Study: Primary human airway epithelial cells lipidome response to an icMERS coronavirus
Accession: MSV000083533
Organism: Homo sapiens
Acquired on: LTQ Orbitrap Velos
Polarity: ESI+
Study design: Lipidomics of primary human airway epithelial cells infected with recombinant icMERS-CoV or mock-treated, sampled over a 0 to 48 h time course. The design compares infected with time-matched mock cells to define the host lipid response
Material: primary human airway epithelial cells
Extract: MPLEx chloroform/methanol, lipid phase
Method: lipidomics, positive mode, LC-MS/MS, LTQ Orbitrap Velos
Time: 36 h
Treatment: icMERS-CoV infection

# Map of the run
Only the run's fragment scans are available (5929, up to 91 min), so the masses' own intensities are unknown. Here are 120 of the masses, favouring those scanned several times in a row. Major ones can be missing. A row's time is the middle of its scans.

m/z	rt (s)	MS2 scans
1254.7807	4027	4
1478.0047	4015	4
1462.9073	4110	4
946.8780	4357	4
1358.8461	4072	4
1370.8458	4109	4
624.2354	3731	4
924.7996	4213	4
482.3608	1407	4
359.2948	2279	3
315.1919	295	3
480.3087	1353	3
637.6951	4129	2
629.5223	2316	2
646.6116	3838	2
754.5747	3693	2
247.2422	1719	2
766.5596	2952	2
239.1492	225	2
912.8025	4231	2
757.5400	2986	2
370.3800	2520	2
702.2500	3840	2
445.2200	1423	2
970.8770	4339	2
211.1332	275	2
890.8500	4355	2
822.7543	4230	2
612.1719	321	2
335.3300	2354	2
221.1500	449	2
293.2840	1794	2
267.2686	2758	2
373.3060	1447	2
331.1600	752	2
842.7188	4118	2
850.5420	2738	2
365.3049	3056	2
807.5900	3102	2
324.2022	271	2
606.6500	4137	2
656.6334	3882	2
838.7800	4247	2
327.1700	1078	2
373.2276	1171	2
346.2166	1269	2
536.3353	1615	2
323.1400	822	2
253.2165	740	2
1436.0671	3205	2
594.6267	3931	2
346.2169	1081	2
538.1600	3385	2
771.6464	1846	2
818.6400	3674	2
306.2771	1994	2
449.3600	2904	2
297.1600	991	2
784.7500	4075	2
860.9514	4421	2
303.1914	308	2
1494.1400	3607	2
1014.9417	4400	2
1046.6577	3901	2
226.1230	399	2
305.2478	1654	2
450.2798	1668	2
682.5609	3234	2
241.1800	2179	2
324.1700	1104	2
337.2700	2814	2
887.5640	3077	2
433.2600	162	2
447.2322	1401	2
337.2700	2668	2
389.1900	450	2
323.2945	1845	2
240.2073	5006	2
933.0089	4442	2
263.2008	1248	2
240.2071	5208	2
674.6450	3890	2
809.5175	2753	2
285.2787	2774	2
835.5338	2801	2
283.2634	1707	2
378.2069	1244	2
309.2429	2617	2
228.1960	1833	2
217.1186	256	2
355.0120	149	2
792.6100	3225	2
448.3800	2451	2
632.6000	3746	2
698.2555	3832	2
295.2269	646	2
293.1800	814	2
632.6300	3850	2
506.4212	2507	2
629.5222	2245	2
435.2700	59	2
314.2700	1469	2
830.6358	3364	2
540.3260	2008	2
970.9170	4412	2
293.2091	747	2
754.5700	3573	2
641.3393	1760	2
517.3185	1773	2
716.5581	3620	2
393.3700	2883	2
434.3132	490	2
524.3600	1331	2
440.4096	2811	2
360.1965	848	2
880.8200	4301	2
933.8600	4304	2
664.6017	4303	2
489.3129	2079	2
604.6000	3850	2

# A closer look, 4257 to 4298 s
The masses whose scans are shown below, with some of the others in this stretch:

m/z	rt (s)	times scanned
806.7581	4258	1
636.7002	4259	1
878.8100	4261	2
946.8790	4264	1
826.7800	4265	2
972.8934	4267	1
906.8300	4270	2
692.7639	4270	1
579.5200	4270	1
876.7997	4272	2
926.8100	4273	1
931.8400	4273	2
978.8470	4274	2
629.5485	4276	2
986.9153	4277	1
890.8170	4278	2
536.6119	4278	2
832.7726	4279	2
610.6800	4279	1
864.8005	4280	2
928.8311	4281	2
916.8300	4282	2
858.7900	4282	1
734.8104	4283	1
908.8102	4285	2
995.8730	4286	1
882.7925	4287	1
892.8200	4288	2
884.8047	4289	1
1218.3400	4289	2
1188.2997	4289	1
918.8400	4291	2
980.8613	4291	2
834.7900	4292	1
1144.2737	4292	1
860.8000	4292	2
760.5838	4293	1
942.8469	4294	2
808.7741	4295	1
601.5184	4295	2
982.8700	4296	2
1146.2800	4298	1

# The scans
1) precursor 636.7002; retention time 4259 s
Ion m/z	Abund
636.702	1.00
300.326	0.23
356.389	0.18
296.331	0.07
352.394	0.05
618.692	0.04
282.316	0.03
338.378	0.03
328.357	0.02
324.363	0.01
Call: Tentative composition C43H90NO+.
Assigned peaks: 636.702: C43H90NO+ precursor; 618.692: C43H88N+ loss of H2O; 356.389: C23H50NO+; 352.394: C24H50N+; 338.378: C23H48N+; 328.357: C21H46NO+; 324.363: C22H46N+; 300.326: C19H42NO+; 296.331: C20H42N+; 282.316: C19H40N+

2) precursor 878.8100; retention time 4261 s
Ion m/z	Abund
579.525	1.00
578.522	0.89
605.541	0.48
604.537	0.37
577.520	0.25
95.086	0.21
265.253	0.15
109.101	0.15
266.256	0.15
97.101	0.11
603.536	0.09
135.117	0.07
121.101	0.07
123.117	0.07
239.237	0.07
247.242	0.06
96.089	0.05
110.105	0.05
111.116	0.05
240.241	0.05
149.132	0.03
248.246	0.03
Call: Tentative composition C55H106NO6+. What was isolated is the M+2 isotope of that ion.

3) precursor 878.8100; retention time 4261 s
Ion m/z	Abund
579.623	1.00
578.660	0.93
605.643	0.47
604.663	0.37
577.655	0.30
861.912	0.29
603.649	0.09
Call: Tentative composition C55H106NO6+. What was isolated is the M+2 isotope of that ion.

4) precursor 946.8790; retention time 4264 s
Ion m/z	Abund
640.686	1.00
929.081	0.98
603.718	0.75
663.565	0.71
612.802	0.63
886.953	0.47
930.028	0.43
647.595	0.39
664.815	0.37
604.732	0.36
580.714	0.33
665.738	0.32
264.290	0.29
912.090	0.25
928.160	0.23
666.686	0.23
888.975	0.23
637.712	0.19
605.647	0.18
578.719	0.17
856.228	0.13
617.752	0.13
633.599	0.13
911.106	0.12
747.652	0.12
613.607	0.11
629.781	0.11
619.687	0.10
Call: Tentative composition C60H116NO6+.

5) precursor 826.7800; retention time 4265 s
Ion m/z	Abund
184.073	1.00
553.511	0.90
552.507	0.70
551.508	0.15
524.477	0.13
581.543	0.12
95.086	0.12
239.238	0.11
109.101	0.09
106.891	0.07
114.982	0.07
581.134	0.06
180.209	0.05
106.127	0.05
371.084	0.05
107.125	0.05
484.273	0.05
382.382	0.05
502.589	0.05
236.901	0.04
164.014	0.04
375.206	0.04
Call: Fragments with one fitting formula: 109.101 C8H13+, 95.086 C7H11+. Formula: undetermined. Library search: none.

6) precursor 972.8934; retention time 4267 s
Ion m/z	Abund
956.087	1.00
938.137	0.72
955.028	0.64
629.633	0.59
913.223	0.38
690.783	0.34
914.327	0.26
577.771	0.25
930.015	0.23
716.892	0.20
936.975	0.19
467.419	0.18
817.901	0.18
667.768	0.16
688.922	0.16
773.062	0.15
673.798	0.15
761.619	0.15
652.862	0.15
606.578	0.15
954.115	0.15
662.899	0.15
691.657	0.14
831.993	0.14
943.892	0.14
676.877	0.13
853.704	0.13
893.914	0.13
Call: Tentative composition C62H118NO6+.

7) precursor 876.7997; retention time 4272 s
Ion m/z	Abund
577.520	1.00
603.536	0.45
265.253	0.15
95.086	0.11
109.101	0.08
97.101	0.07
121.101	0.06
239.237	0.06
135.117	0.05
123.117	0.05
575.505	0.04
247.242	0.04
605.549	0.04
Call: Lipid: TG 52:2 (C55H102O6, [M+NH4]+).
Assigned peaks: 605.549: C39H73O4+; 603.536: C39H71O4+; 577.520: C37H69O4+; 575.505: C37H67O4+; 265.253: C18H33O+; 247.242: C18H31+; 239.237: C16H31O+; 135.117: C10H15+; 123.117: C9H15+; 121.101: C9H13+; 109.101: C8H13+; 97.101: C7H13+; 95.086: C7H11+

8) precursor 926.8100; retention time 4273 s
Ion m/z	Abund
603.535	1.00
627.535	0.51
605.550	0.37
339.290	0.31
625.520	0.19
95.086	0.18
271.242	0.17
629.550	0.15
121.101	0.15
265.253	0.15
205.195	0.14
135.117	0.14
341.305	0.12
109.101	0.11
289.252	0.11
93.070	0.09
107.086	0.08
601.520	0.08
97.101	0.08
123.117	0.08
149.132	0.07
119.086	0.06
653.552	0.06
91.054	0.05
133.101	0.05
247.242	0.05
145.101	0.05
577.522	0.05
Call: Ion C59H108NO6+, likely [M+NH4]+ of C59H104O6; structure open. Likely class: Glycerolipids.
Assigned peaks: 653.552: C43H73O4+; 629.550: C41H73O4+; 627.535: C41H71O4+; 625.520: C41H69O4+; 605.550: C39H73O4+; 603.535: C39H71O4+; 601.520: C39H69O4+; 577.522: C37H69O4+; 341.305: C21H41O3+; 339.290: C21H39O3+; 289.252: C20H33O+; 271.242: C20H31+; 265.253: C18H33O+; 247.242: C18H31+; 205.195: C15H25+; 149.132: C11H17+; 145.101: C11H13+; 135.117: C10H15+; 133.101: C10H13+; 123.117: C9H15+; 121.101: C9H13+; 119.086: C9H11+; 109.101: C8H13+; 107.086: C8H11+; 97.101: C7H13+; 95.086: C7H11+; 93.070: C7H9+; 91.054: C7H7+

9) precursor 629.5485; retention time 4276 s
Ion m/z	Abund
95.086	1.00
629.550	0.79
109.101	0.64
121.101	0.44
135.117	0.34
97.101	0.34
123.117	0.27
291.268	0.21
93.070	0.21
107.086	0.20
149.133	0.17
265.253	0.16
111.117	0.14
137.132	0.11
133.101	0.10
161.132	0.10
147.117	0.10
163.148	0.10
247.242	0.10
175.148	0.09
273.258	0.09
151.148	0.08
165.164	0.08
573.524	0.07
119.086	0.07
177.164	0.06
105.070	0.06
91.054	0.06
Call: Tentative composition C41H73O4+.
Assigned peaks: 629.550: C41H73O4+ precursor; 573.524: C38H69O3+ loss of C3H4O; 291.268: C20H35O+; 273.258: C20H33+; 265.253: C18H33O+; 247.242: C18H31+; 177.164: C13H21+; 175.148: C13H19+; 165.164: C12H21+; 163.148: C12H19+; 161.132: C12H17+; 151.148: C11H19+; 149.133: C11H17+; 147.117: C11H15+; 137.132: C10H17+; 135.117: C10H15+; 133.101: C10H13+; 123.117: C9H15+; 121.101: C9H13+; 119.086: C9H11+; 111.117: C8H15+; 109.101: C8H13+; 107.086: C8H11+; 105.070: C8H9+; 97.101: C7H13+; 95.086: C7H11+; 93.070: C7H9+; 91.054: C7H7+

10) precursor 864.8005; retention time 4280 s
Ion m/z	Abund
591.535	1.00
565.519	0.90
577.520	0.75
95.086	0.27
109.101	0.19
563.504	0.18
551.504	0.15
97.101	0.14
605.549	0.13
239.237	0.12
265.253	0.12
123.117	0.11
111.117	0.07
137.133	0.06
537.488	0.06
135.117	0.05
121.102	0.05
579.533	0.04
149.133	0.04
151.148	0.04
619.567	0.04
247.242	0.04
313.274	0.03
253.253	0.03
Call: Lipid: TG 51:1 (C54H102O6, [M+NH4]+).
Assigned peaks: 605.549: C39H73O4+; 591.535: C38H71O4+; 579.533: C37H71O4+; 577.520: C37H69O4+; 565.519: C36H69O4+; 563.504: C36H67O4+; 551.504: C35H67O4+; 537.488: C34H65O4+; 265.253: C18H33O+; 239.237: C16H31O+; 137.133: C10H17+; 135.117: C10H15+; 123.117: C9H15+; 121.102: C9H13+; 111.117: C8H15+; 109.101: C8H13+; 97.101: C7H13+; 95.086: C7H11+

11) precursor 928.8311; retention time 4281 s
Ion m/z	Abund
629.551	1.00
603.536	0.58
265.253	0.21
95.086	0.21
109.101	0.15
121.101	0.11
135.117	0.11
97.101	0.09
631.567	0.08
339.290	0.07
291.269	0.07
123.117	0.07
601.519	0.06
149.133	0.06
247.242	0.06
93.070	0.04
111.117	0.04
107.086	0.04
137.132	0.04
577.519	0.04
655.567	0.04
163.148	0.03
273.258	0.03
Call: triacylglycerol; TG 56:4; C59H106O6; [M+NH4]+.
Assigned peaks: 631.567: C41H75O4+; 629.551: C41H73O4+; 603.536: C39H71O4+; 601.519: C39H69O4+; 339.290: C21H39O3+; 291.269: C20H35O+; 265.253: C18H33O+; 247.242: C18H31+; 149.133: C11H17+; 135.117: C10H15+; 123.117: C9H15+; 121.101: C9H13+; 111.117: C8H15+; 109.101: C8H13+; 107.086: C8H11+; 97.101: C7H13+; 95.086: C7H11+; 93.070: C7H9+

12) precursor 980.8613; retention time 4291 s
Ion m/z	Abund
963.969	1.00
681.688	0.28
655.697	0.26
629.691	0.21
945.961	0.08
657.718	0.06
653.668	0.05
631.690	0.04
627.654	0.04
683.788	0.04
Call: Tentative composition C63H114NO6+. Some main peaks are unassigned, so the spectrum may be mixed.

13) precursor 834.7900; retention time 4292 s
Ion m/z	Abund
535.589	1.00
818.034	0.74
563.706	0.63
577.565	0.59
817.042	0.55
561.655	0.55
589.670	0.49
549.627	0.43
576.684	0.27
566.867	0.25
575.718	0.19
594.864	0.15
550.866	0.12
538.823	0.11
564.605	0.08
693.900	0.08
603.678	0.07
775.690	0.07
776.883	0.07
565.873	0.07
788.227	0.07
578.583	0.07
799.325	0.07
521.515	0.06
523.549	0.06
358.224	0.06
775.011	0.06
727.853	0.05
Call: Tentative composition C53H104NO5+. A better scan would help confirm this.

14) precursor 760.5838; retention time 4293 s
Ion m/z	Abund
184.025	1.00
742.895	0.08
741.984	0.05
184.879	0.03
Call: A weak lead: PC 34:1, C42H82NO8P, [M+H]+. A better scan would help confirm this.
Assigned peaks: 184.025: C7H6NO5+

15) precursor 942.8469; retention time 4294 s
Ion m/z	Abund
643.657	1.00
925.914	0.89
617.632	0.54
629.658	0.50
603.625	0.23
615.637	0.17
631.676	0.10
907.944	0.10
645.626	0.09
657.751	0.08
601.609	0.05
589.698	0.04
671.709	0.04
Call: Tentative composition C60H112NO6+.

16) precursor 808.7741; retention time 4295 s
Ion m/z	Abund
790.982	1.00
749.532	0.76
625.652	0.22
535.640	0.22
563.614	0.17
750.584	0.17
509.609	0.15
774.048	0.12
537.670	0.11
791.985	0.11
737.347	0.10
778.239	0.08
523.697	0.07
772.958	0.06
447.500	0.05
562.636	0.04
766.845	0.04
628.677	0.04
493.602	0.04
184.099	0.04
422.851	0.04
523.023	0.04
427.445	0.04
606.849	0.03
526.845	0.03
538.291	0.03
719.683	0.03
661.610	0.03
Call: Tentative composition C51H102NO5+. Some main peaks are unassigned, so the spectrum may be mixed.

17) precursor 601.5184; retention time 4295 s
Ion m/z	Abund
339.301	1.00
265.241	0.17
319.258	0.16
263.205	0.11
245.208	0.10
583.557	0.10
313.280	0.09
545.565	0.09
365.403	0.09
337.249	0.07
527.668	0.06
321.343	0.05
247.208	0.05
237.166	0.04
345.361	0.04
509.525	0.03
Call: Tentative composition C39H69O4+. A better scan would help confirm this. Some main peaks are unassigned, so the spectrum may be mixed.

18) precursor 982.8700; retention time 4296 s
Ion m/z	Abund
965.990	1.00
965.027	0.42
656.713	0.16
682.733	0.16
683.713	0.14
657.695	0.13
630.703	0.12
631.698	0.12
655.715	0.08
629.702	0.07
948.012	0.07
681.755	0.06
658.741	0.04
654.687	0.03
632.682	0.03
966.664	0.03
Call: Tentative composition C63H114NO6+. What was isolated is the M+2 isotope of that ion.

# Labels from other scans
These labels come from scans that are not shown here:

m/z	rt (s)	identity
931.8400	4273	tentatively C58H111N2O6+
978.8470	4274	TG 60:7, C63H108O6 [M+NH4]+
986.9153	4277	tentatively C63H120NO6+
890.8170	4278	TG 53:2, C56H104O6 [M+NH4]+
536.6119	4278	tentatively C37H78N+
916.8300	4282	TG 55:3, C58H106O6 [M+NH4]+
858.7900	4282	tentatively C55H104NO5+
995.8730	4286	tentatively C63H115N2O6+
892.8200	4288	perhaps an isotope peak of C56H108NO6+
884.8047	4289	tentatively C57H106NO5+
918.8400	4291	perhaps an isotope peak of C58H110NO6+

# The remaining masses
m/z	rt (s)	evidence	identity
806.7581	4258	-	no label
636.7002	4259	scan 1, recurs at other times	tentatively C43H90NO+ (perhaps background, or a peak's tail)
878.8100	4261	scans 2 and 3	perhaps an isotope peak of C55H106NO6+
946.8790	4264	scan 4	tentatively C60H116NO6+
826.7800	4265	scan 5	no label
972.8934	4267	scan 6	tentatively C62H118NO6+
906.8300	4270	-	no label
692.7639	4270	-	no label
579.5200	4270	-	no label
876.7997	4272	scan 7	TG 52:2, C55H102O6 [M+NH4]+
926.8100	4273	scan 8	probably C59H104O6 [M+NH4]+
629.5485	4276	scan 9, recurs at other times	tentatively C41H73O4+ (perhaps background, or a peak's tail)
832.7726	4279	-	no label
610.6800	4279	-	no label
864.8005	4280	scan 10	TG 51:1, C54H102O6 [M+NH4]+
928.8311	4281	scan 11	TG 56:4, C59H106O6 [M+NH4]+
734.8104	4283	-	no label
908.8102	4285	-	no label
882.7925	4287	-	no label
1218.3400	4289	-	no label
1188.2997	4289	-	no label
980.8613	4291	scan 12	tentatively C63H114NO6+ (the spectrum may be mixed)
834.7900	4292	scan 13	tentatively C53H104NO5+
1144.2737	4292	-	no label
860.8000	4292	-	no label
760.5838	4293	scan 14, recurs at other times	tentatively PC 34:1, C42H82NO8P [M+H]+ (perhaps background, or a peak's tail)
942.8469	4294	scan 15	tentatively C60H112NO6+
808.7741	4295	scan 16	tentatively C51H102NO5+ (the spectrum may be mixed)
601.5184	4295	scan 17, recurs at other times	tentatively C39H69O4+ (the spectrum may be mixed) (perhaps background, or a peak's tail)
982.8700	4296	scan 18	perhaps an isotope peak of C63H114NO6+
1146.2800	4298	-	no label